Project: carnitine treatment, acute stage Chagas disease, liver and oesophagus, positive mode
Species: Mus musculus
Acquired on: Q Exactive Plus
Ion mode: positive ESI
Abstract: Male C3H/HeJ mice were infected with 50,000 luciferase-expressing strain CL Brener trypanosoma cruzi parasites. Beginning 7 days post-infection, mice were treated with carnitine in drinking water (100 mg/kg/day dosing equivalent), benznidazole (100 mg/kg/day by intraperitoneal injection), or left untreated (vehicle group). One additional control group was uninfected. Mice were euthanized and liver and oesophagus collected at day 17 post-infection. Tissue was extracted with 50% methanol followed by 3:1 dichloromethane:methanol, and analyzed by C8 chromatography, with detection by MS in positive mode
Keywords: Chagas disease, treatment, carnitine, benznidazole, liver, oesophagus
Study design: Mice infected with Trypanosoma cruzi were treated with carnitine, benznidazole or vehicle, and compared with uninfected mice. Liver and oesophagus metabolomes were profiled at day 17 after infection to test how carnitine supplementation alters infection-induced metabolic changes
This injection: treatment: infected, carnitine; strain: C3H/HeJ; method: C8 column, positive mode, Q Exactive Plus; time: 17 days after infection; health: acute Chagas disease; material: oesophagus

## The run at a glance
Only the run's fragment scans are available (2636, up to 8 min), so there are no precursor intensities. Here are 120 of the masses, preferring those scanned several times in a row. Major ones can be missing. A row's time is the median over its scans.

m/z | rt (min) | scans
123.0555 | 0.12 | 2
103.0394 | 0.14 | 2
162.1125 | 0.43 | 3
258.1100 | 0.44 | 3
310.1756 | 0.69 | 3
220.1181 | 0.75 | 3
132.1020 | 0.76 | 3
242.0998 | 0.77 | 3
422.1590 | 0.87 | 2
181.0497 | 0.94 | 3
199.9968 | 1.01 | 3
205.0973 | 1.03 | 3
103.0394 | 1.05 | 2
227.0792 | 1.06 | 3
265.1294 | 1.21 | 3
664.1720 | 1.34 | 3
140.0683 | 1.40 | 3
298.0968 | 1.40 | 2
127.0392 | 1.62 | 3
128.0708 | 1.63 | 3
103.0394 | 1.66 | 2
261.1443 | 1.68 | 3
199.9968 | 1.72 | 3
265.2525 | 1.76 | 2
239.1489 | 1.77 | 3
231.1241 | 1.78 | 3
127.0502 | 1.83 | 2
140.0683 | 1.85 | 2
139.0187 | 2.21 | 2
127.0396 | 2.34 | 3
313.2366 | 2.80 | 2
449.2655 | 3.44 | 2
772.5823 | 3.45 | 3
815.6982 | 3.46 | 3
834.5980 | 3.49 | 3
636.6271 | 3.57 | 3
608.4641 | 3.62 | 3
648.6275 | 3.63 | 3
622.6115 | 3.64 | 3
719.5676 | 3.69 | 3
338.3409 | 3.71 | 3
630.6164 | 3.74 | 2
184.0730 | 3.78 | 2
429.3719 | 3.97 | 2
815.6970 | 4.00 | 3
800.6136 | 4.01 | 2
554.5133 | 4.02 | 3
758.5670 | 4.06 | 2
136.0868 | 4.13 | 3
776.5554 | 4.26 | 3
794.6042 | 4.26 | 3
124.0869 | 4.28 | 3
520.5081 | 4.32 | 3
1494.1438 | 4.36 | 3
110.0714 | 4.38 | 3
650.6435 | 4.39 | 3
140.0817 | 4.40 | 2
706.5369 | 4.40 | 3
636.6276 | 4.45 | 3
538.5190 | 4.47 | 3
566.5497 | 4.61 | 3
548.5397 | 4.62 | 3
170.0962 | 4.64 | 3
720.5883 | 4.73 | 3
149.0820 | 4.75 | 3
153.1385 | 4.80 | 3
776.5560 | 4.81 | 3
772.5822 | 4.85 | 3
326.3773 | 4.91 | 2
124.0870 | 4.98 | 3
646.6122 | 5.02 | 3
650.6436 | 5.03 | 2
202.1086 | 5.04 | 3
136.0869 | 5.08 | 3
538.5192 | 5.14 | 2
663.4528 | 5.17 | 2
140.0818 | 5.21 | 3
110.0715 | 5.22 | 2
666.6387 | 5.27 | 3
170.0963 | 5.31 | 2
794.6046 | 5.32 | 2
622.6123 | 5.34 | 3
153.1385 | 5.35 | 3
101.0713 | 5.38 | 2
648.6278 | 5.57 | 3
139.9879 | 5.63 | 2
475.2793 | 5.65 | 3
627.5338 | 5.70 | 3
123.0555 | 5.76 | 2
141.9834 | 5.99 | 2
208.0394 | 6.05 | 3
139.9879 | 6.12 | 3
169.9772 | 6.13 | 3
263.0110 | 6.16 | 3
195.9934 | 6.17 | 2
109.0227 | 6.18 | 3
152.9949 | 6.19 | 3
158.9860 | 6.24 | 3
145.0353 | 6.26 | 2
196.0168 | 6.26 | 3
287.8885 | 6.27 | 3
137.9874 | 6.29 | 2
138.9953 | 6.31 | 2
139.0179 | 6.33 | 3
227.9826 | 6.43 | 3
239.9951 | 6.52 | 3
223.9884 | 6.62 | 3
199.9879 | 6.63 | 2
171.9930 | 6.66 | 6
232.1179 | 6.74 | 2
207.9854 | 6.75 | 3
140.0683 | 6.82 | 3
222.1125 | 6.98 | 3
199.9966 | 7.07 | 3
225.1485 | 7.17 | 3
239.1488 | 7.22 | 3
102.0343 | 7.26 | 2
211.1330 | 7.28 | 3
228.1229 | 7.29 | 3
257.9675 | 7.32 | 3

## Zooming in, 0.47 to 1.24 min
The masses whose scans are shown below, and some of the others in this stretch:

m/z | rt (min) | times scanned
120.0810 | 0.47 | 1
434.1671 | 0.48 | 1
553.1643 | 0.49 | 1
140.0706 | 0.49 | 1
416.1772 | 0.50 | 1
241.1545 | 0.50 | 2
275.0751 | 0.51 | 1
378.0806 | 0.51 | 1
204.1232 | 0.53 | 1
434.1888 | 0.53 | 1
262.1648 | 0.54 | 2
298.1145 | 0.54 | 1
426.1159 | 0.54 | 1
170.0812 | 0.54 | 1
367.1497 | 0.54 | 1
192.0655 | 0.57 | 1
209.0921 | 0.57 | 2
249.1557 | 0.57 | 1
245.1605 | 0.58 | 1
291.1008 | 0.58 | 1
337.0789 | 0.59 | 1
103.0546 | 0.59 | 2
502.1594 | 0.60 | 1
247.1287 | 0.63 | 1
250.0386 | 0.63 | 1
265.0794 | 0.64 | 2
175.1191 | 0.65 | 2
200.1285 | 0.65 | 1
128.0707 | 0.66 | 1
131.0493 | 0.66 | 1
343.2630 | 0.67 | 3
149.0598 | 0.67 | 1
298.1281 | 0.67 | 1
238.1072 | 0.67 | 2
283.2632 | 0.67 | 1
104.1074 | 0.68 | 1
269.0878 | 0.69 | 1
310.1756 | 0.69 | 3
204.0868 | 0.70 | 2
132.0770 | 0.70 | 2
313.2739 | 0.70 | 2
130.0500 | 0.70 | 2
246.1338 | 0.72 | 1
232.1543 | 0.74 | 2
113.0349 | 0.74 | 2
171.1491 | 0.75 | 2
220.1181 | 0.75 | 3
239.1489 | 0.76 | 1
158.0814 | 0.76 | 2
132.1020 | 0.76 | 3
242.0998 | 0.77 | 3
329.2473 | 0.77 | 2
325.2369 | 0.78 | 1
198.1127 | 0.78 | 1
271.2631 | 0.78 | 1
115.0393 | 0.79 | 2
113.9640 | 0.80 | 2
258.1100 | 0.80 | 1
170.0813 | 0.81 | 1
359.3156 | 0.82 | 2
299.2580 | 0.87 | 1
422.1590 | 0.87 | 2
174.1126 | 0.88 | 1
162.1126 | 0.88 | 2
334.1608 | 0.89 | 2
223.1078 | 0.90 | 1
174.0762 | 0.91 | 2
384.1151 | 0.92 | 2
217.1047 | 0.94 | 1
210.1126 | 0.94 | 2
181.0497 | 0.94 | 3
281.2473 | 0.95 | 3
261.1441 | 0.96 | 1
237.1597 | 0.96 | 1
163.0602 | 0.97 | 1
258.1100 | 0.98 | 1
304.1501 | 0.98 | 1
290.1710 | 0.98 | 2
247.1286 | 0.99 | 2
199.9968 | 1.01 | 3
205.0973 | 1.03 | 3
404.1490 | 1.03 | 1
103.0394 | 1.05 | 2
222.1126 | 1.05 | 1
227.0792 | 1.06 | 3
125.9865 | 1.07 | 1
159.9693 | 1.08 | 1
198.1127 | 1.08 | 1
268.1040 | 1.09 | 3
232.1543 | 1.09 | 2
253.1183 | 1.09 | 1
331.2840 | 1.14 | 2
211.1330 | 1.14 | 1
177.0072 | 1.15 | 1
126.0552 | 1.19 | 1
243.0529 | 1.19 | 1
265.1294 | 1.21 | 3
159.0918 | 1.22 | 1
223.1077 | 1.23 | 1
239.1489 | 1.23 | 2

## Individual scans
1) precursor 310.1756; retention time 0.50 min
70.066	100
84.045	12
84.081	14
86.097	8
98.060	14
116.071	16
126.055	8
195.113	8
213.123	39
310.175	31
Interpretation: Assigned ions: 213.123 C10H17N2O3+, 116.071 C5H10NO2+, 70.066 C4H8N+. [M+H]+ of C15H23N3O4; probably Pro-Pro-Pro, O=C(O)C1CCCN1C(=O)C1CCCN1C(=O)C1CCCN1 or a near isomer. Class: Polypeptides.

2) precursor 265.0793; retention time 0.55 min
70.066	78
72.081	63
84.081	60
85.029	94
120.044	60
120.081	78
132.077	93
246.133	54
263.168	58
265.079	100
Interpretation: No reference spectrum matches. No confident formula. Low-mass fragments fit 85.029 C4H5O2+, 84.081 C5H10N+, 72.081 C4H10N+, 70.066 C4H8N+.

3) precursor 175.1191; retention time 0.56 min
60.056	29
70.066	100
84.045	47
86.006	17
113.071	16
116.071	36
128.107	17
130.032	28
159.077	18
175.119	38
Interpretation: Peaks explained: 116.071 C5H10NO2+, 113.071 C5H9N2O+, 84.045 C4H6NO+, 70.066 C4H8N+. Likely formula C6H14N4O2 ([M+H]+, ion C6H15N4O2+). Class: Carboxylic acids and derivatives.
Ranked candidates for C6H14N4O2 [M+H]+: 50% Arginine, NC(N)=NCCCC(N)C(=O)O; 50% something else

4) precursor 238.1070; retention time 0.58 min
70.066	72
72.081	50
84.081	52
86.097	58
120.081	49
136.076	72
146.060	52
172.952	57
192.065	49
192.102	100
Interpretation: Fragment formulas: 192.102 C11H14NO2+, 136.076 C8H10NO+, 70.066 C4H8N+. Likely formula C12H15NO4 ([M+H]+, ion C12H16NO4+). Class: Carboxylic acids and derivatives.
Ranked candidates for C12H15NO4 [M+H]+: 18% 3-(4-hydroxyphenyl)-2-(propanoylamino)propanoic acid, CCC(=O)NC(Cc1ccc(O)cc1)C(=O)O; 82% something else

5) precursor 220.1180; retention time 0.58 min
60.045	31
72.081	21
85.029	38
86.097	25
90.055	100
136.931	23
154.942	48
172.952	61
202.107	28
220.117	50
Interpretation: Assigned product ions: 90.055 C3H8NO2+, 85.029 C4H5O2+, 60.045 C2H6NO+. Tentatively pantothenic acid, CC(C)(CO)C(O)C(=O)NCCC(=O)O (C9H17NO5, [M+H]+).
Ranked candidates for C9H17NO5 [M+H]+: 65% pantothenic acid, CC(C)(CO)C(O)C(=O)NCCC(=O)O; 5% 3-[(3,5-dihydroxy-3-methylpentanoyl)amino]propanoic acid, CC(O)(CCO)CC(=O)NCCC(=O)O; 4% 3-[(2,4-dihydroxy-4-methylpentanoyl)amino]propanoic acid, CC(C)(O)CC(O)C(=O)NCCC(=O)O; 26% something else

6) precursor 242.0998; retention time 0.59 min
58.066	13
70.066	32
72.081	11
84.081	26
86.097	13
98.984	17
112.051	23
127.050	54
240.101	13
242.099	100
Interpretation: Appears at about the same time as scan 5, and the two masses fit one molecule, C9H17NO5, as [M+H]+ there and [M+Na]+ here. So this ion is probably C9H17NNaO5+.
Ranked candidates for C9H17NO5 [M+Na]+: 14% pantothenic acid, CC(C)(CO)C(O)C(=O)NCCC(=O)O; 86% something else

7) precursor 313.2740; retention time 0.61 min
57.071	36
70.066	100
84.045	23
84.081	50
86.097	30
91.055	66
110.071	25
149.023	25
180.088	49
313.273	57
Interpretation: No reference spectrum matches. No confident formula. Low-mass fragments fit 91.055 C7H7+, 86.097 C5H12N+, 84.081 C5H10N+, 70.066 C4H8N+, 57.071 C4H9+.

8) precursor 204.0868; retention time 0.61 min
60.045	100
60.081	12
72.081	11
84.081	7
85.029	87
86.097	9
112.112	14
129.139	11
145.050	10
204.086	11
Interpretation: Peaks explained: 85.029 C4H5O2+, 60.081 C3H10N+, 60.045 C2H6NO+. The ion is C8H14NO5+.

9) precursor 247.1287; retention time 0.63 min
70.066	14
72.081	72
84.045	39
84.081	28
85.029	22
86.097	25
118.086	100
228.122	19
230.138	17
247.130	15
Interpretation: Assigned product ions: 118.086 C5H12NO2+, 84.081 C5H10N+, 84.045 C4H6NO+, 72.081 C4H10N+. Likely formula C10H18N2O5 ([M+H]+, ion C10H19N2O5+). Class: Carboxylic acids and derivatives.
Ranked candidates for C10H18N2O5 [M+H]+: 36% gamma-glutamylvaline, CC(C)C(NC(=O)CCC(N)C(=O)O)C(=O)O; 15% 2-amino-5-[[(1S)-1-carboxybutyl]amino]-5-oxopentanoic acid, CCCC(NC(=O)CCC(N)C(=O)O)C(=O)O; 3% H-glu-val-oh, CC(C)C(NC(=O)C(N)CCC(=O)O)C(=O)O; 46% something else

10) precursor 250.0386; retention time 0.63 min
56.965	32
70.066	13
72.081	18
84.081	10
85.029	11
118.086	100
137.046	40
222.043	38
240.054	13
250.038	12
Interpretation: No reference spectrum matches. No confident formula. Losses from the precursor: CO to 222.043. Low-mass fragments fit 85.029 C4H5O2+, 84.081 C5H10N+, 72.081 C4H10N+, 70.066 C4H8N+.

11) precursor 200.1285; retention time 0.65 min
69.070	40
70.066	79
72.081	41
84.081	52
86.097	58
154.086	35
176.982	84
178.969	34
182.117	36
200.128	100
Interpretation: Assigned ions: 86.097 C5H12N+, 84.081 C5H10N+, 72.081 C4H10N+, 70.066 C4H8N+. Best ion formula, uncertain: C10H18NO3+.

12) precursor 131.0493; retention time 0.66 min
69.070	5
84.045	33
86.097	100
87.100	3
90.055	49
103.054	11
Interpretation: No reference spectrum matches. No confident formula. Losses from the precursor: CO to 103.054. Low-mass fragments fit 103.054 C8H7+, 69.070 C5H9+.

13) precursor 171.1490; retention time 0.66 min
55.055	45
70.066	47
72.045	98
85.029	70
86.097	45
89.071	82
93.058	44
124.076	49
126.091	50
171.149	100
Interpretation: Likely formula C9H18N2O ([M+H]+, ion C9H19N2O+).

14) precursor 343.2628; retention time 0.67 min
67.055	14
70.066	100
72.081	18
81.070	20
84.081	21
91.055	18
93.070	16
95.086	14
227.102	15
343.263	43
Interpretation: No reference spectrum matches. No confident formula. Low-mass fragments fit 91.055 C7H7+, 84.081 C5H10N+, 81.070 C6H9+, 72.081 C4H10N+, 70.066 C4H8N+.

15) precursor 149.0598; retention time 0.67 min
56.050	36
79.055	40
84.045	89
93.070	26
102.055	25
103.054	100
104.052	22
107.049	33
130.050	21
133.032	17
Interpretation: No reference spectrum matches. No confident formula. Losses from the precursor: C2H2O to 107.049, CH2O2 to 103.054. Low-mass fragments fit 103.054 C8H7+, 93.070 C7H9+, 79.055 C6H7+, 56.050 C3H6N+.

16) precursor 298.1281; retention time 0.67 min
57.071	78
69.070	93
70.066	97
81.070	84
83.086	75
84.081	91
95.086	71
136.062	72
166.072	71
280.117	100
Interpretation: Likely formula C14H19NO6 ([M+H]+, ion C14H20NO6+). This scan alone may not settle the call.

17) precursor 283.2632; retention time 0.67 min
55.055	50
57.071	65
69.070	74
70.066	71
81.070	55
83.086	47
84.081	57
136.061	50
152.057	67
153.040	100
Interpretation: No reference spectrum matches. No confident formula. Low-mass fragments fit 81.070 C6H9+, 70.066 C4H8N+, 69.070 C5H9+, 57.071 C4H9+, 55.055 C4H7+.

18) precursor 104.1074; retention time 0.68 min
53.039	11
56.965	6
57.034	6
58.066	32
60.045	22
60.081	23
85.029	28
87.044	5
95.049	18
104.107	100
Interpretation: Assigned product ions: 60.081 C3H10N+, 60.045 C2H6NO+, 58.066 C3H8N+. Best ion formula, uncertain: C5H14NO+. Possibly formed in the source.

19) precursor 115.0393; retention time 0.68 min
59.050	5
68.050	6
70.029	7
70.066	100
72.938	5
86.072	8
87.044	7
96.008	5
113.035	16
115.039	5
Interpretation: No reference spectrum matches. No confident formula. Low-mass fragments fit 87.044 C4H7O2+, 70.029 C3H4NO+, 59.050 C3H7O+.

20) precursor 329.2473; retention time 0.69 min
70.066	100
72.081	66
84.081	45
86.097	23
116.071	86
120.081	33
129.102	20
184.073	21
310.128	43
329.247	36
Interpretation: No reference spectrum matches. No confident formula. Low-mass fragments fit 120.081 C8H10N+, 116.071 C5H10NO2+, 84.081 C5H10N+, 72.081 C4H10N+, 70.066 C4H8N+.

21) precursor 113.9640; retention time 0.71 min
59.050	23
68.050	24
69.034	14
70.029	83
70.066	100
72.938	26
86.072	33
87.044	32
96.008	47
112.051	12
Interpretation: Probably not a sample metabolite as such: iron adduct ion, FeC2H4NO+. This scan alone may not settle the call.

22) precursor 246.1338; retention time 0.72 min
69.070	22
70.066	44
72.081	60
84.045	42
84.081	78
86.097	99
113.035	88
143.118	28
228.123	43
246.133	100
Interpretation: Likely formula C11H19NO5 ([M+H]+, ion C11H20NO5+). Class: Carboxylic acids and derivatives. This scan alone may not settle the call.

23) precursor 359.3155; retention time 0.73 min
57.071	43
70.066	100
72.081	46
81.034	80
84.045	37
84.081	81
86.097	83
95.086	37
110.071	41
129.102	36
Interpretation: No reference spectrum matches. No confident formula. Low-mass fragments fit 86.097 C5H12N+, 84.081 C5H10N+, 81.034 C5H5O+, 72.081 C4H10N+, 70.066 C4H8N+.

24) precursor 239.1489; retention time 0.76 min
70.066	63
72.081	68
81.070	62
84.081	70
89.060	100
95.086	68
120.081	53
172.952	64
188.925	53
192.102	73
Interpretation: The ion at 120.081 would be the monomer if this is a proton-bound dimer. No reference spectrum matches. No confident formula. Low-mass fragments fit 120.081 C8H10N+, 89.060 C4H9O2+, 84.081 C5H10N+, 72.081 C4H10N+, 70.066 C4H8N+.

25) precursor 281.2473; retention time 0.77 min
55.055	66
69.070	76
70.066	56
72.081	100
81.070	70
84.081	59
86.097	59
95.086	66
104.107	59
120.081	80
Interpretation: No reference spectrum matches. No confident formula. Low-mass fragments fit 95.086 C7H11+, 81.070 C6H9+, 72.081 C4H10N+, 69.070 C5H9+, 55.055 C4H7+.

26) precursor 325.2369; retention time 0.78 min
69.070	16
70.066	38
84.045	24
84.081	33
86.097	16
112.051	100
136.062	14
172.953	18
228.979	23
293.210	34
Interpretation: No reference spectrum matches. No confident formula. Low-mass fragments fit 86.097 C5H12N+, 84.081 C5H10N+, 84.045 C4H6NO+, 70.066 C4H8N+, 69.070 C5H9+.

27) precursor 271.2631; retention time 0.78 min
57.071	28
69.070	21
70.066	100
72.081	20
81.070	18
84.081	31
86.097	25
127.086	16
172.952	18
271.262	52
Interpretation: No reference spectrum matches. No confident formula. Low-mass fragments fit 70.066 C4H8N+, 69.070 C5H9+, 57.071 C4H9+.

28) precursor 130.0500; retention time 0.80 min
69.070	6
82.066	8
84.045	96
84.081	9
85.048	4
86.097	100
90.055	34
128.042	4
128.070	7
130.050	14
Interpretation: The ion is C5H8NO3+. Class: Carboxylic acids and derivatives.

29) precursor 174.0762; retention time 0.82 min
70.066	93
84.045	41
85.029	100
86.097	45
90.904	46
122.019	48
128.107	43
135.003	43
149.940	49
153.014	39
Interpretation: The ion is C7H12NO4+. This scan alone may not settle the call.

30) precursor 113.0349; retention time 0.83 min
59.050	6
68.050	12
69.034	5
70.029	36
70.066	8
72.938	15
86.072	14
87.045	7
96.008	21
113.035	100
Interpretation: Fragments: 96.008 C4H2NO2+, 70.029 C3H4NO+. Tentatively Uracil, O=c1cc[nH]c(=O)[nH]1 (C4H4N2O2, [M+H]+).

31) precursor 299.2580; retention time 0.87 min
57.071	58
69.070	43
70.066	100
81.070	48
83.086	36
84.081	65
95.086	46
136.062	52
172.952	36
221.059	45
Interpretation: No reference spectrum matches. No confident formula. Low-mass fragments fit 95.086 C7H11+, 84.081 C5H10N+, 81.070 C6H9+, 70.066 C4H8N+, 57.071 C4H9+.

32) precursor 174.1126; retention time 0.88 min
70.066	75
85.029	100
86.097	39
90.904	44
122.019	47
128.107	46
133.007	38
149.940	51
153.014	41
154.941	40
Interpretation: Best ion formula, uncertain: C8H16NO3+. This scan alone may not settle the call.

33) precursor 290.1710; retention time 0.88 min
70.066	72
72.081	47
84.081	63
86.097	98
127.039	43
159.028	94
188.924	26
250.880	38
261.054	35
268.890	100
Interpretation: Likely formula C12H23N3O5 ([M+H]+, ion C12H24N3O5+). This scan alone may not settle the call.
Ranked candidates for C12H23N3O5 [M+H]+: 19% Ser-Ala-Ile, CCC(C)C(NC(=O)C(C)NC(=O)C(N)CO)C(=O)O; 5% Ser-Ala-Leu, CC(C)CC(NC(=O)C(C)NC(=O)C(N)CO)C(=O)O; 76% something else

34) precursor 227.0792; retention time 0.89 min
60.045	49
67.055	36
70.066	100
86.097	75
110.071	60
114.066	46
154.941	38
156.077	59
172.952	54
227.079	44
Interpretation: Best ion formula, uncertain: C11H12N2NaO2+. This spectrum alone may not be enough to confirm it.

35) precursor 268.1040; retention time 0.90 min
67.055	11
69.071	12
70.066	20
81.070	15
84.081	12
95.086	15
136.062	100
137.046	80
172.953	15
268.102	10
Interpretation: Fragments: 137.046 C5H5N4O+, 95.086 C7H11+, 84.081 C5H10N+, 81.070 C6H9+, 70.066 C4H8N+, 69.071 C5H9+. [M+H]+ of C10H13N5O4; a weak lead is Adenosine, Nc1ncnc2c1ncn2C1OC(CO)C(O)C1O or something close to it.
Ranked candidates for C10H13N5O4 [M+H]+: 36% Adenosine, Nc1ncnc2c1ncn2C1OC(CO)C(O)C1O; 5% 2-(hydroxymethyl)-5-(2-imino-1H-purin-9-yl)oxolane-3,4-diol, N=c1nc2c(c[nH]1)ncn2C1OC(CO)C(O)C1O; 4% Nc1nncc2c1ncn2C1OC(CO)C(O)C1O; 55% something else

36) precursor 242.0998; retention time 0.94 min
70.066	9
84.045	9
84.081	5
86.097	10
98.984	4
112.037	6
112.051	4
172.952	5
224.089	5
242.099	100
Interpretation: This mass peaks at the same time as that of scan 5, and together they fit one molecule, C9H17NO5, as [M+H]+ there and [M+Na]+ here. That would make the ion C9H17NNaO5+.
Ranked candidates for C9H17NO5 [M+Na]+: 18% pantothenic acid, CC(C)(CO)C(O)C(=O)NCCC(=O)O; 82% something else

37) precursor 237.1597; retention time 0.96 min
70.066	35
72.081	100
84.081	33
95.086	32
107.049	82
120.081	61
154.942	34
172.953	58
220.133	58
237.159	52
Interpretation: Best ion formula, uncertain: C13H21N2O2+.
Ranked candidates for C13H20N2O2 [M+H]+: 15% N-(4-aminobutyl)-3-(4-hydroxyphenyl)propanimidic acid, NCCCCNC(=O)CCc1ccc(O)cc1; 85% something else

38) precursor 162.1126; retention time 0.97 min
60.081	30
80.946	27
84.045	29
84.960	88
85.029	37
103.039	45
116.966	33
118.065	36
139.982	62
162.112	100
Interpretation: Peaks explained: 103.039 C4H7O3+, 85.029 C4H5O2+, 60.081 C3H10N+. Best ion formula, uncertain: C7H16NO3+.

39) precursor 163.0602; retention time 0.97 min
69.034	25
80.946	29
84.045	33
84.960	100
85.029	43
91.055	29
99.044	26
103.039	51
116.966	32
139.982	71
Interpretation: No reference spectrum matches. No confident formula. Losses from the precursor: C2H4O2 to 103.039, CH2O2 + H2O to 99.044. Low-mass fragments fit 103.039 C4H7O3+, 85.029 C4H5O2+, 84.045 C4H6NO+, 69.034 C4H5O+.

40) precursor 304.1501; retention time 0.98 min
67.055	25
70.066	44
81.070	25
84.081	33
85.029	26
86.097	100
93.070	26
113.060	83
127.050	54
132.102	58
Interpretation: Likely formula C12H21N3O6 ([M+H]+, ion C12H22N3O6+). This scan alone may not settle the call.
Ranked candidates for C12H21N3O6 [M+H]+: 7% Gly-Asp-Ile, CCC(C)C(NC(=O)C(CC(=O)O)NC(=O)CN)C(=O)O; 4% Gly-Asp-Leu, CC(C)CC(NC(=O)C(CC(=O)O)NC(=O)CN)C(=O)O; 89% something else

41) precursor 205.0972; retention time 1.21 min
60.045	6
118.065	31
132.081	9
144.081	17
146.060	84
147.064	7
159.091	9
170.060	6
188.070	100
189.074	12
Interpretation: Assigned product ions: 188.070 C11H10NO2+, 159.091 C10H11N2+, 146.060 C9H8NO+, 144.081 C10H10N+, 132.081 C9H10N+, 118.065 C8H8N+. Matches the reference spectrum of Tryptophan. Formula C11H12N2O2, ion [M+H]+, structure NC(Cc1c[nH]c2ccccc12)C(=O)O. The isomer O=C(O)CNCc1c[nH]c2ccccc12 fits about as well. Compound class: Organoheterocyclic compounds > Indoles and derivatives.

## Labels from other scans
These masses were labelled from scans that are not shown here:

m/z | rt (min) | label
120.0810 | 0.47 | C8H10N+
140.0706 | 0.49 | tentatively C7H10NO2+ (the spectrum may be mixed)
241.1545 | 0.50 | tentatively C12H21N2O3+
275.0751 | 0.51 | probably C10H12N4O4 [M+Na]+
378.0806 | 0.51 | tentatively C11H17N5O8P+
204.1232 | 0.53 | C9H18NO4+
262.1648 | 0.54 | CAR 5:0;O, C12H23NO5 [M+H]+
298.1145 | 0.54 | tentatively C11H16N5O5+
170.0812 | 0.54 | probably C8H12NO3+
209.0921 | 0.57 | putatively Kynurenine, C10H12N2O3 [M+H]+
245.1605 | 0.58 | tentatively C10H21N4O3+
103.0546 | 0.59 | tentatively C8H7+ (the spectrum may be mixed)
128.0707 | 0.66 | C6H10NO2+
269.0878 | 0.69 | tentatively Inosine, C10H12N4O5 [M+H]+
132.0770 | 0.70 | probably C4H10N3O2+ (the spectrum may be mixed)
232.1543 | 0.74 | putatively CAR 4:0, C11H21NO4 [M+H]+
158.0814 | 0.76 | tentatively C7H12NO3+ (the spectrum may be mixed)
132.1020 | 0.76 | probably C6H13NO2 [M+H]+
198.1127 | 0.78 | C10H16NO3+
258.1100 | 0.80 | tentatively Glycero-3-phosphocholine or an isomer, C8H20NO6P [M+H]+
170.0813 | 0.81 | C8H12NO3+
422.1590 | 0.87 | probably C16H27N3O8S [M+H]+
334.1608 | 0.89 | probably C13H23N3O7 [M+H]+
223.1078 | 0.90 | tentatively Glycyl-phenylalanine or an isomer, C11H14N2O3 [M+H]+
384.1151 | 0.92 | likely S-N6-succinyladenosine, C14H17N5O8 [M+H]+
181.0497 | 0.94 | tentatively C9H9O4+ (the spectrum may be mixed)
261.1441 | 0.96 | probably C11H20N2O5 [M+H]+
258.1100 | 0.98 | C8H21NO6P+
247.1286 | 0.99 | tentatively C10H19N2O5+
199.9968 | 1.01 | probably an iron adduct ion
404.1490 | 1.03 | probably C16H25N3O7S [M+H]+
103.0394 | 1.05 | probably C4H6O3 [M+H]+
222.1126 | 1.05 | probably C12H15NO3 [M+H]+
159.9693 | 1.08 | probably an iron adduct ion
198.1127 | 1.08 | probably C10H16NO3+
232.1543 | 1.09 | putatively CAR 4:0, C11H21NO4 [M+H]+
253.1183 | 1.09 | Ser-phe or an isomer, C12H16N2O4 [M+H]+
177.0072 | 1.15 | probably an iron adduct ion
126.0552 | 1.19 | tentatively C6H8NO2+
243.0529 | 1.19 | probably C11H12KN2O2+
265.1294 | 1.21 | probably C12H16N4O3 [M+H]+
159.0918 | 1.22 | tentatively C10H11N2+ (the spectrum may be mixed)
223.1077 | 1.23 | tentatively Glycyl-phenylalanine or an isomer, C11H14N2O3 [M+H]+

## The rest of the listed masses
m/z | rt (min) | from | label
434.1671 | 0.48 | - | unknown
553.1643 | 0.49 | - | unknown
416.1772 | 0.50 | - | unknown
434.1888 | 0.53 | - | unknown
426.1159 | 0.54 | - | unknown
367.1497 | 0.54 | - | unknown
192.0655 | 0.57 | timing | probably [M+H-NH3]+ of the molecule that gives 209.0921 (putatively Kynurenine)
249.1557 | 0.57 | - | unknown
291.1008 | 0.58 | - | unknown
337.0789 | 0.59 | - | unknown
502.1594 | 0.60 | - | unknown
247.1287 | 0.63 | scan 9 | probably C10H18N2O5 [M+H]+
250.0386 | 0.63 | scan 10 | unknown
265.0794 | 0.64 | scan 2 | unknown
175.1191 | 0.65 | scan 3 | probably C6H14N4O2 [M+H]+
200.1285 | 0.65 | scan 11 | tentatively C10H18NO3+
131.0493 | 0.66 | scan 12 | unknown
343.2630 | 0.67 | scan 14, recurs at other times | unknown (perhaps background, or a peak's tail)
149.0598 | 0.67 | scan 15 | unknown
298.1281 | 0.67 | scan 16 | probably C14H19NO6 [M+H]+
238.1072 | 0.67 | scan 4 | probably C12H15NO4 [M+H]+
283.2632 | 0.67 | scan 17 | unknown
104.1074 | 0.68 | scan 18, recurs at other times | tentatively C5H14NO+ (perhaps background, or a peak's tail)
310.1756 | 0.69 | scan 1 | likely Pro-Pro-Pro or an isomer, C15H23N3O4 [M+H]+
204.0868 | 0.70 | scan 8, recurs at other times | C8H14NO5+ (perhaps background, or a peak's tail)
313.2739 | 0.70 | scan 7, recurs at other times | unknown (perhaps background, or a peak's tail)
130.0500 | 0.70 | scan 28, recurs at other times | C5H8NO3+ (perhaps background, or a peak's tail)
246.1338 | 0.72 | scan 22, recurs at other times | probably C11H19NO5 [M+H]+ (perhaps background, or a peak's tail)
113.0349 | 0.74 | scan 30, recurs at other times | tentatively Uracil, C4H4N2O2 [M+H]+ (perhaps background, or a peak's tail)
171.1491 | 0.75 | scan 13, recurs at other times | probably C9H18N2O [M+H]+ (perhaps background, or a peak's tail)
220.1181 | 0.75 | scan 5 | tentatively pantothenic acid, C9H17NO5 [M+H]+
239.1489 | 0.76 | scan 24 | unknown
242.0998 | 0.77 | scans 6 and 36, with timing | probably [M+Na]+ of the molecule that gives 220.1181 (tentatively pantothenic acid)
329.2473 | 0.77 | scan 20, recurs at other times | unknown (perhaps background, or a peak's tail)
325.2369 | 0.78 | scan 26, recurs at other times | unknown (perhaps background, or a peak's tail)
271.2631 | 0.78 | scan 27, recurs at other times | unknown (perhaps background, or a peak's tail)
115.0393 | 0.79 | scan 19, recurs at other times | unknown (perhaps background, or a peak's tail)
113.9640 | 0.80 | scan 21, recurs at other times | probably an iron adduct ion (perhaps background, or a peak's tail)
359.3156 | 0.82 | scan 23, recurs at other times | unknown (perhaps background, or a peak's tail)
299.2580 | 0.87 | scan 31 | unknown
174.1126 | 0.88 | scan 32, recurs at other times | tentatively C8H16NO3+ (perhaps background, or a peak's tail)
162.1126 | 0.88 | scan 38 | tentatively C7H16NO3+
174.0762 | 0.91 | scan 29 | probably C7H12NO4+
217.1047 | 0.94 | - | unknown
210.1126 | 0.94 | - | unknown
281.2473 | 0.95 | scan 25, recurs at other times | unknown (perhaps background, or a peak's tail)
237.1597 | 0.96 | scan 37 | tentatively C13H21N2O2+
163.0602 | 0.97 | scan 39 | unknown
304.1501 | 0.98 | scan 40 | probably C12H21N3O6 [M+H]+
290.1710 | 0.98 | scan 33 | probably C12H23N3O5 [M+H]+
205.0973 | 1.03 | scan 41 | putatively Tryptophan or an isomer, C11H12N2O2 [M+H]+
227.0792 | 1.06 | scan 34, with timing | probably [M+Na]+ of the molecule that gives 205.0973 (putatively Tryptophan or an isomer)
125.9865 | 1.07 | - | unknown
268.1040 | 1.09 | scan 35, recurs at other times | tentatively Adenosine or an isomer, C10H13N5O4 [M+H]+ (perhaps background, or a peak's tail)
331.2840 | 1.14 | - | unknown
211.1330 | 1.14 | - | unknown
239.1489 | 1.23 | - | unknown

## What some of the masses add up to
- At 0.57 min, 2 masses probably come from one molecule, putatively Kynurenine (C10H12N2O3): 209.0921 [M+H]+ and 192.0655 [M+H-NH3]+.
- At 0.75 min, 2 masses probably come from one molecule, tentatively pantothenic acid (C9H17NO5): 220.1181 [M+H]+ and 242.0998 [M+Na]+.
- At 1.03 min, 2 masses probably come from one molecule, putatively Tryptophan or an isomer (C11H12N2O2): 205.0973 [M+H]+ and 227.0792 [M+Na]+.